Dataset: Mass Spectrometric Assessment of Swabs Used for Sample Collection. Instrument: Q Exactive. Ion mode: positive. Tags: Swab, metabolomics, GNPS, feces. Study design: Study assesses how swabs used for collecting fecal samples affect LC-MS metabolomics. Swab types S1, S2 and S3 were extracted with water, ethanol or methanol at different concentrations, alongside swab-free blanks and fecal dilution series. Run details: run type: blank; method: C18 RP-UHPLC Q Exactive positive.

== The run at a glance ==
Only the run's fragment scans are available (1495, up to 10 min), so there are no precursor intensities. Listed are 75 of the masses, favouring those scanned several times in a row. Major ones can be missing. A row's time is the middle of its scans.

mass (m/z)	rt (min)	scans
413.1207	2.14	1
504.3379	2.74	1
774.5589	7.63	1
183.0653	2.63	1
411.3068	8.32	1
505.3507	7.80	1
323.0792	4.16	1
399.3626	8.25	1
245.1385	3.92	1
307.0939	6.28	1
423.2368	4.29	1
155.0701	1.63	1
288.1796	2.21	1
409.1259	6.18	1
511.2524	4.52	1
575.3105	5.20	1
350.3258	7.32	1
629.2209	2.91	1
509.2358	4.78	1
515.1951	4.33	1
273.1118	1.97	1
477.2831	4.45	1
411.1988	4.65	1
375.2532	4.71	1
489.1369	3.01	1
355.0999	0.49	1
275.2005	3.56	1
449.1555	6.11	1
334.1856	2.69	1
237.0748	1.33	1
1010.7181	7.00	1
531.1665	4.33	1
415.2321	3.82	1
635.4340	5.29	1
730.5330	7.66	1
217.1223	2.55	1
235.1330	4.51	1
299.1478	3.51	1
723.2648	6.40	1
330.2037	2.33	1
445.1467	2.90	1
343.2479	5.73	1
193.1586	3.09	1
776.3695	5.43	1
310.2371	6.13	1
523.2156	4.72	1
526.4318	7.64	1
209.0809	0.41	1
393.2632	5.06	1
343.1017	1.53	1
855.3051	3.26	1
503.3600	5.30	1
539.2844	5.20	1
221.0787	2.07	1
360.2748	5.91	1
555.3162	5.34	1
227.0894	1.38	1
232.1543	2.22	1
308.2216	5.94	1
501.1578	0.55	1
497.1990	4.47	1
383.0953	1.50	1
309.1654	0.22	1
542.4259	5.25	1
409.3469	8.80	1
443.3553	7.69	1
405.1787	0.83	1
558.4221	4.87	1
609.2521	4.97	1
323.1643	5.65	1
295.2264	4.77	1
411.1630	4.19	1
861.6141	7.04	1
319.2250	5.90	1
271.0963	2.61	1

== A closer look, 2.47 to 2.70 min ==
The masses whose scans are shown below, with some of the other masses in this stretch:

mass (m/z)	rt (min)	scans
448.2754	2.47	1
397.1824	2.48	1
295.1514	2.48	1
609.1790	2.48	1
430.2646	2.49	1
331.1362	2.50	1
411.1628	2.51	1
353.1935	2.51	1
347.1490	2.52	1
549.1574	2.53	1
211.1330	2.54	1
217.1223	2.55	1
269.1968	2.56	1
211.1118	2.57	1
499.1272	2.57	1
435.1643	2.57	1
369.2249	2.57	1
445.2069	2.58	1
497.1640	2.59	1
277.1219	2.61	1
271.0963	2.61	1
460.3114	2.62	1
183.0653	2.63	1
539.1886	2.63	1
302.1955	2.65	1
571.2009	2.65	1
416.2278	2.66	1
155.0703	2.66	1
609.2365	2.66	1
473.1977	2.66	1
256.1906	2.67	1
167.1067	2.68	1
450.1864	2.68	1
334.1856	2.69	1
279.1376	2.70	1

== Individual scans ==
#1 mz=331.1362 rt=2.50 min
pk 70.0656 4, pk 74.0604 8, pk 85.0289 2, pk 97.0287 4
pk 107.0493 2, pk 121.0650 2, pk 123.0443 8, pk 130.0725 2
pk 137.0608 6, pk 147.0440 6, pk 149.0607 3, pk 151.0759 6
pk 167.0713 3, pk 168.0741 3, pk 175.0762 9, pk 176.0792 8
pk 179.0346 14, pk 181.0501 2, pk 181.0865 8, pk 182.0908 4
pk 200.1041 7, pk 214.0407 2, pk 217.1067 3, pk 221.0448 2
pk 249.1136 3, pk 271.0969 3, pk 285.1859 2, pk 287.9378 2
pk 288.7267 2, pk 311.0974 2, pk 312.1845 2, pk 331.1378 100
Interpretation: Small ions: 151.0759 C9H11O2+, 123.0443 C7H7O2+, 121.0650 C8H9O+, 107.0493 C7H7O+, 97.0287 C5H5O2+, 85.0289 C4H5O2+, 74.0604 C3H8NO+, 70.0656 C4H8N+.

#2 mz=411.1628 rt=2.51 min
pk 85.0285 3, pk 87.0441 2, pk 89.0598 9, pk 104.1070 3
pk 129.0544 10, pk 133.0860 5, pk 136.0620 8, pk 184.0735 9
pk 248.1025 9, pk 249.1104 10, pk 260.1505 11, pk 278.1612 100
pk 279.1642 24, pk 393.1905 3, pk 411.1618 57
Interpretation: C18H28NaO9+; most likely C18H28O9 as [M+Na]+. No structure assigned.

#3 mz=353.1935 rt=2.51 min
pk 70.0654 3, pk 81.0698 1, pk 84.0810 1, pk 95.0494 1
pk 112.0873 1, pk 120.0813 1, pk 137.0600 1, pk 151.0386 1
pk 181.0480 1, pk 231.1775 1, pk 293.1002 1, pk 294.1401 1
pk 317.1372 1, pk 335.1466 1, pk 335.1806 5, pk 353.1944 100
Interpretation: Small ions: 137.0600 C8H9O2+, 120.0813 C8H10N+, 112.0873 C5H10N3+, 95.0494 C6H7O+, 84.0810 C5H10N+, 81.0698 C6H9+, 70.0654 C4H8N+.

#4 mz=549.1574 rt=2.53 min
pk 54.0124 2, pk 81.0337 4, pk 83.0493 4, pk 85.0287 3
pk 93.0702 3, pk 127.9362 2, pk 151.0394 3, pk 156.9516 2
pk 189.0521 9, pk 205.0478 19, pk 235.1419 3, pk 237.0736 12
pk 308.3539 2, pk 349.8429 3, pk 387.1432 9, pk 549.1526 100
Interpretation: Tentative formulas, best first: C24H30NaO13+, score 0.78. The first would be C24H30O13 as [M+Na]+. If C24H30NaO13+: fragment formulas: 237.0736 C10H14NaO5+, 205.0478 C9H10NaO4+, 189.0521 C9H10NaO3+, 151.0394 C8H7O3+, 93.0702 C7H9+, 85.0287 C4H5O2+, 83.0493 C5H7O+, 81.0337 C5H5O+.

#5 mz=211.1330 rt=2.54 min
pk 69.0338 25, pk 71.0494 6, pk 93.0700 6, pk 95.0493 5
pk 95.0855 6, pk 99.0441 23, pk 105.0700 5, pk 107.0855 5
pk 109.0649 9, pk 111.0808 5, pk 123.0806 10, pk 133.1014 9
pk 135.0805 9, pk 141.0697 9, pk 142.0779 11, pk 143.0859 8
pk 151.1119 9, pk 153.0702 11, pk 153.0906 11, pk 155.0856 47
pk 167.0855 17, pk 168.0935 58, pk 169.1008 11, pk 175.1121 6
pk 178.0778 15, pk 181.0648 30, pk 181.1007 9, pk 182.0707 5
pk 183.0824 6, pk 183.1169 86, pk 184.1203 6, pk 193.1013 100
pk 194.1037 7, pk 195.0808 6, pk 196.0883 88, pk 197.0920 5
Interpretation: C12H19O3+; most likely C12H18O3 as [M+H]+. No structure assigned. Much of the strong signal is not assigned to this ion.

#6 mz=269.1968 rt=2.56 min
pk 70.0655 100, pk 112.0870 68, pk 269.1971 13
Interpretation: Ion formula probably C13H25N4O2+. Estimated probability 0.71.
Assigned peaks: 269.1971 C13H25N4O2+ (precursor); 112.0870 C5H10N3+; 70.0655 C4H8N+

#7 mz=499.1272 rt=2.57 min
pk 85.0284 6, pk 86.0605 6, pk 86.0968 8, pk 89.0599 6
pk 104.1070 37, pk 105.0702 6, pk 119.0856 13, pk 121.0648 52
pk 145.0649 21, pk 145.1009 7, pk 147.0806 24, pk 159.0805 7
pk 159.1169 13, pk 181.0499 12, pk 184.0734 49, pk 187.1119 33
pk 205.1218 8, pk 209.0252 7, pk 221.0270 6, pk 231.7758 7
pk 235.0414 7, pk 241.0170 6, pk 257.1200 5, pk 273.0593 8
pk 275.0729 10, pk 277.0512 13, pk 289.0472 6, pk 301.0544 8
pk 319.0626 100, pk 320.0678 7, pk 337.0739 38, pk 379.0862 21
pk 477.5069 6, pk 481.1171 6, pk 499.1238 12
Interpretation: Neutral losses: C6H10O5 to 337.0739. Small ions: 159.1169 C12H15+, 145.1009 C11H13+, 121.0648 C8H9O+, 119.0856 C9H11+, 105.0702 C8H9+, 104.1070 C5H14NO+, 89.0599 C4H9O2+, 86.0968 C5H12N+, 86.0605 C4H8NO+, 85.0284 C4H5O2+. Tentative formulas, best first: C23H23N4O7S+, score 0.08.

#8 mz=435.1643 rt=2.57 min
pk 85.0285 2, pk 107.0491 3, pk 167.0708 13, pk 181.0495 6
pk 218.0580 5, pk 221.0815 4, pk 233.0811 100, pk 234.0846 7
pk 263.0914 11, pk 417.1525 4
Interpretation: [M+H]+ of C22H26O9; best candidate, uncertain: Ciwujiatone, COc1cc(C(=O)C2COC(c3cc(OC)c(O)c(OC)c3)C2CO)cc(OC)c1O. Estimated probability 0.66. Class: Furanoid lignans.
Assigned peaks: 263.0914 C14H15O5+; 233.0811 C13H13O4+; 181.0495 C9H9O4+; 167.0708 C9H11O3+
Structure candidates for C22H26O9 [M+H]+, most likely first: Ciwujiatone, COc1cc(C(=O)C2COC(c3cc(OC)c(O)c(OC)c3)C2CO)cc(OC)c1O 66%; not listed 34%

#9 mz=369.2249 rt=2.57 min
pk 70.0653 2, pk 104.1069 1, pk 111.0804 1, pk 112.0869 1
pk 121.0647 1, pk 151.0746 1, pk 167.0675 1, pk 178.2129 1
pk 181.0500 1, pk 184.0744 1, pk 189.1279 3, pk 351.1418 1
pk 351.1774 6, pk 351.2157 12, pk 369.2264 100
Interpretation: Neutral losses: H2O to 351.2157. Small ions: 121.0647 C8H9O+, 112.0869 C5H10N3+, 111.0804 C7H11O+, 104.1069 C5H14NO+, 70.0653 C4H8N+.

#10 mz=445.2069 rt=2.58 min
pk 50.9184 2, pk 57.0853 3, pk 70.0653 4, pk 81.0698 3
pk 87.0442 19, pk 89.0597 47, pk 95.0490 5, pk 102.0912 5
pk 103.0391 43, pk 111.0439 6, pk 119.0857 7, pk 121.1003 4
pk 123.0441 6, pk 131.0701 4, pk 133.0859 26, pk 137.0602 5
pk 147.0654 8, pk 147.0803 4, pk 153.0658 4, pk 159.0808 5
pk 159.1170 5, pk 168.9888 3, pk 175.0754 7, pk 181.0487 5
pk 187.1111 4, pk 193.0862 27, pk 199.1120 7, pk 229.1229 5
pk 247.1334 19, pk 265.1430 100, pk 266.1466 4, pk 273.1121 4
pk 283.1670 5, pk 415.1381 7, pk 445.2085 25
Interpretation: [M+H]+ of C21H32O10; a weak lead is dihydrophaseic acid 4-O-glucoside, CC(C=CC1(O)C2(C)COC1(C)CC(OC1OC(CO)C(O)C(O)C1O)C2)=CC(=O)O or something close to it. Estimated probability 0.56.
Assigned peaks: 445.2085 C21H33O10+ (precursor); 265.1430 C15H21O4+; 247.1334 C15H19O3+; 229.1229 C15H17O2+; 199.1120 C14H15O+; 193.0862 C11H13O3+; 187.1111 C13H15O+; 181.0487 C9H9O4+; 175.0754 C11H11O2+; 159.1170 C12H15+; 159.0808 C11H11O+; 147.0803 C10H11O+; 147.0654 C6H11O4+; 137.0602 C8H9O2+; 133.0859 C6H13O3+; 131.0701 C6H11O3+; 123.0441 C7H7O2+; 121.1003 C9H13+; 119.0857 C9H11+; 111.0439 C6H7O2+; 103.0391 C4H7O3+; 95.0490 C6H7O+; 89.0597 C4H9O2+; 87.0442 C4H7O2+
Structure candidates for C21H32O10 [M+H]+, most likely first: dihydrophaseic acid 4-O-glucoside, CC(C=CC1(O)C2(C)COC1(C)CC(OC1OC(CO)C(O)C(O)C1O)C2)=CC(=O)O 27%; not listed 73%

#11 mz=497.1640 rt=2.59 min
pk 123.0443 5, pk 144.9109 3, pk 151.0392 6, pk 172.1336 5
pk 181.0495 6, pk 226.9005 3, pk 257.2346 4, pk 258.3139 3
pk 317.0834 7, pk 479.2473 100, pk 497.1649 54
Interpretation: Ion formula C21H30NaO12+; adduct and structure open. A better scan would help confirm this.

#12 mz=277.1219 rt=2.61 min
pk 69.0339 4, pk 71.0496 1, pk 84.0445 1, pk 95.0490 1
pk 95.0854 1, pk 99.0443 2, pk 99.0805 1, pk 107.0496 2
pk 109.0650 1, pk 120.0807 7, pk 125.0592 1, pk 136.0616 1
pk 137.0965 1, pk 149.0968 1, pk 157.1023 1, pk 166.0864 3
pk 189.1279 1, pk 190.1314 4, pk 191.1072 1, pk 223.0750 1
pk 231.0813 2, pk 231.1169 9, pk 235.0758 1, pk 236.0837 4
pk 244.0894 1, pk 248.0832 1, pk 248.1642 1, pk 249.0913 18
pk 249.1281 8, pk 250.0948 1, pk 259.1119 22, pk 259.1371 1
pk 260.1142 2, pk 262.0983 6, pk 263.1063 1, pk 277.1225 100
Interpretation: Neutral losses: H2O to 259.1119, CO to 249.1281, C2H4 to 249.0913, CH2O2 to 231.1169. Tentative formulas, best first: C19H17O2+, score 0.89; C11H21N2O4S+, score 0.11. If C19H17O2+: assigned product ions: 263.1063 C18H15O2+, 259.1119 C19H15O+, 249.1281 C18H17O+, 249.0913 C17H13O2+, 235.0758 C16H11O2+, 231.1169 C18H15+, 231.0813 C17H11O+, 223.0750 C15H11O2+, 125.0592 C7H9O2+, 109.0650 C7H9O+, 107.0496 C7H7O+, 99.0443 C5H7O2+, 95.0854 C7H11+, 95.0490 C6H7O+, 69.0339 C4H5O+.

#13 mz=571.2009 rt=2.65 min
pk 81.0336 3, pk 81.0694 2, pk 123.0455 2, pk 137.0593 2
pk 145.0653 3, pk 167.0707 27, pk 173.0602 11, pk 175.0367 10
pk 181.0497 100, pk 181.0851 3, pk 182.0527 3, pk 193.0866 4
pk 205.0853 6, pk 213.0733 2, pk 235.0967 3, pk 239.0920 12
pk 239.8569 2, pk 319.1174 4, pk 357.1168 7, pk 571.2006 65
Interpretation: C26H35O14+; most likely C26H34O14 as [M+H]+. No structure assigned. Another ion of the same compound would help confirm this. Estimated probability 0.74.
Assigned peaks: 571.2006 C26H35O14+ (precursor); 319.1174 C17H19O6+; 239.0920 C12H15O5+; 205.0853 C12H13O3+; 181.0497 C9H9O4+; 173.0602 C11H9O2+; 167.0707 C9H11O3+

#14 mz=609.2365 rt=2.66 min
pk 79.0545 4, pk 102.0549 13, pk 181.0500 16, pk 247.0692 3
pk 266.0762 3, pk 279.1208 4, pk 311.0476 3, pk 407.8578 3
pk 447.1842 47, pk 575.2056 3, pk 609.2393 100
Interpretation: Neutral losses: C6H10O5 to 447.1842. Small ions: 102.0549 C4H8NO2+, 79.0545 C6H7+.

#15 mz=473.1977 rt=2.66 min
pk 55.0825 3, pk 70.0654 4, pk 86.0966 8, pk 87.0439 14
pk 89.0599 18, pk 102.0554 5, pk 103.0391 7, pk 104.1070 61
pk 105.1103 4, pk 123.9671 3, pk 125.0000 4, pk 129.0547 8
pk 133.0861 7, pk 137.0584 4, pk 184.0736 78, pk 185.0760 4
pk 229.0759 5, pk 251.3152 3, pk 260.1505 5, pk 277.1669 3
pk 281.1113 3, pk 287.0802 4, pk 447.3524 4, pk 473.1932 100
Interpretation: Small ions: 133.0861 C6H13O3+, 129.0547 C6H9O3+, 104.1070 C5H14NO+, 103.0391 C4H7O3+, 102.0554 C4H8NO2+, 89.0599 C4H9O2+, 87.0439 C4H7O2+, 86.0966 C5H12N+, 70.0654 C4H8N+.

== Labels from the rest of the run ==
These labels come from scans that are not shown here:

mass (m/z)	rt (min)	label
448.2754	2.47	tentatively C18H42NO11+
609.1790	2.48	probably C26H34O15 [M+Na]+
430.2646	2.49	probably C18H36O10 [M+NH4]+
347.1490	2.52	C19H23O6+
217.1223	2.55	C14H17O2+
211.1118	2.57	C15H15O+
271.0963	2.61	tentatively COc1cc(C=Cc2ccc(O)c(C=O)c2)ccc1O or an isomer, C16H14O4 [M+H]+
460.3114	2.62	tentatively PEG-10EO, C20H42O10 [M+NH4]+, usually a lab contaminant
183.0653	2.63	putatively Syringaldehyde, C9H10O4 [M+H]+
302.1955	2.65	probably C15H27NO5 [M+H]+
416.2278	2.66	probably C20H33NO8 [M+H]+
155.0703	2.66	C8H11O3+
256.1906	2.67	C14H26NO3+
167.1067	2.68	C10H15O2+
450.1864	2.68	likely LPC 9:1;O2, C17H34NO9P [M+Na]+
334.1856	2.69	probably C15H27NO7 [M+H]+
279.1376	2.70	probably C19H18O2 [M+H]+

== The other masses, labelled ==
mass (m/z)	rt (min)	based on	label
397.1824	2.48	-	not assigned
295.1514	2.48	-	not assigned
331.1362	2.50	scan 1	not assigned
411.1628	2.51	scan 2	probably C18H28O9 [M+Na]+
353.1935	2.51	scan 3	not assigned
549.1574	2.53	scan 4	not assigned
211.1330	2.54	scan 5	probably C12H18O3 [M+H]+ (the spectrum may be mixed)
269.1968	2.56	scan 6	tentatively C13H25N4O2+
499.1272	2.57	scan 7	not assigned
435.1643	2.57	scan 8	tentatively Ciwujiatone, C22H26O9 [M+H]+
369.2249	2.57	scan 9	not assigned
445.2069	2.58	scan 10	tentatively dihydrophaseic acid 4-O-glucoside or an isomer, C21H32O10 [M+H]+
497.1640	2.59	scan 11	probably C21H30NaO12+
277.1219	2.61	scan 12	not assigned
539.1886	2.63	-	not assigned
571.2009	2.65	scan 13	probably C26H34O14 [M+H]+
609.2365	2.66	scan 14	not assigned
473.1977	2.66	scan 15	not assigned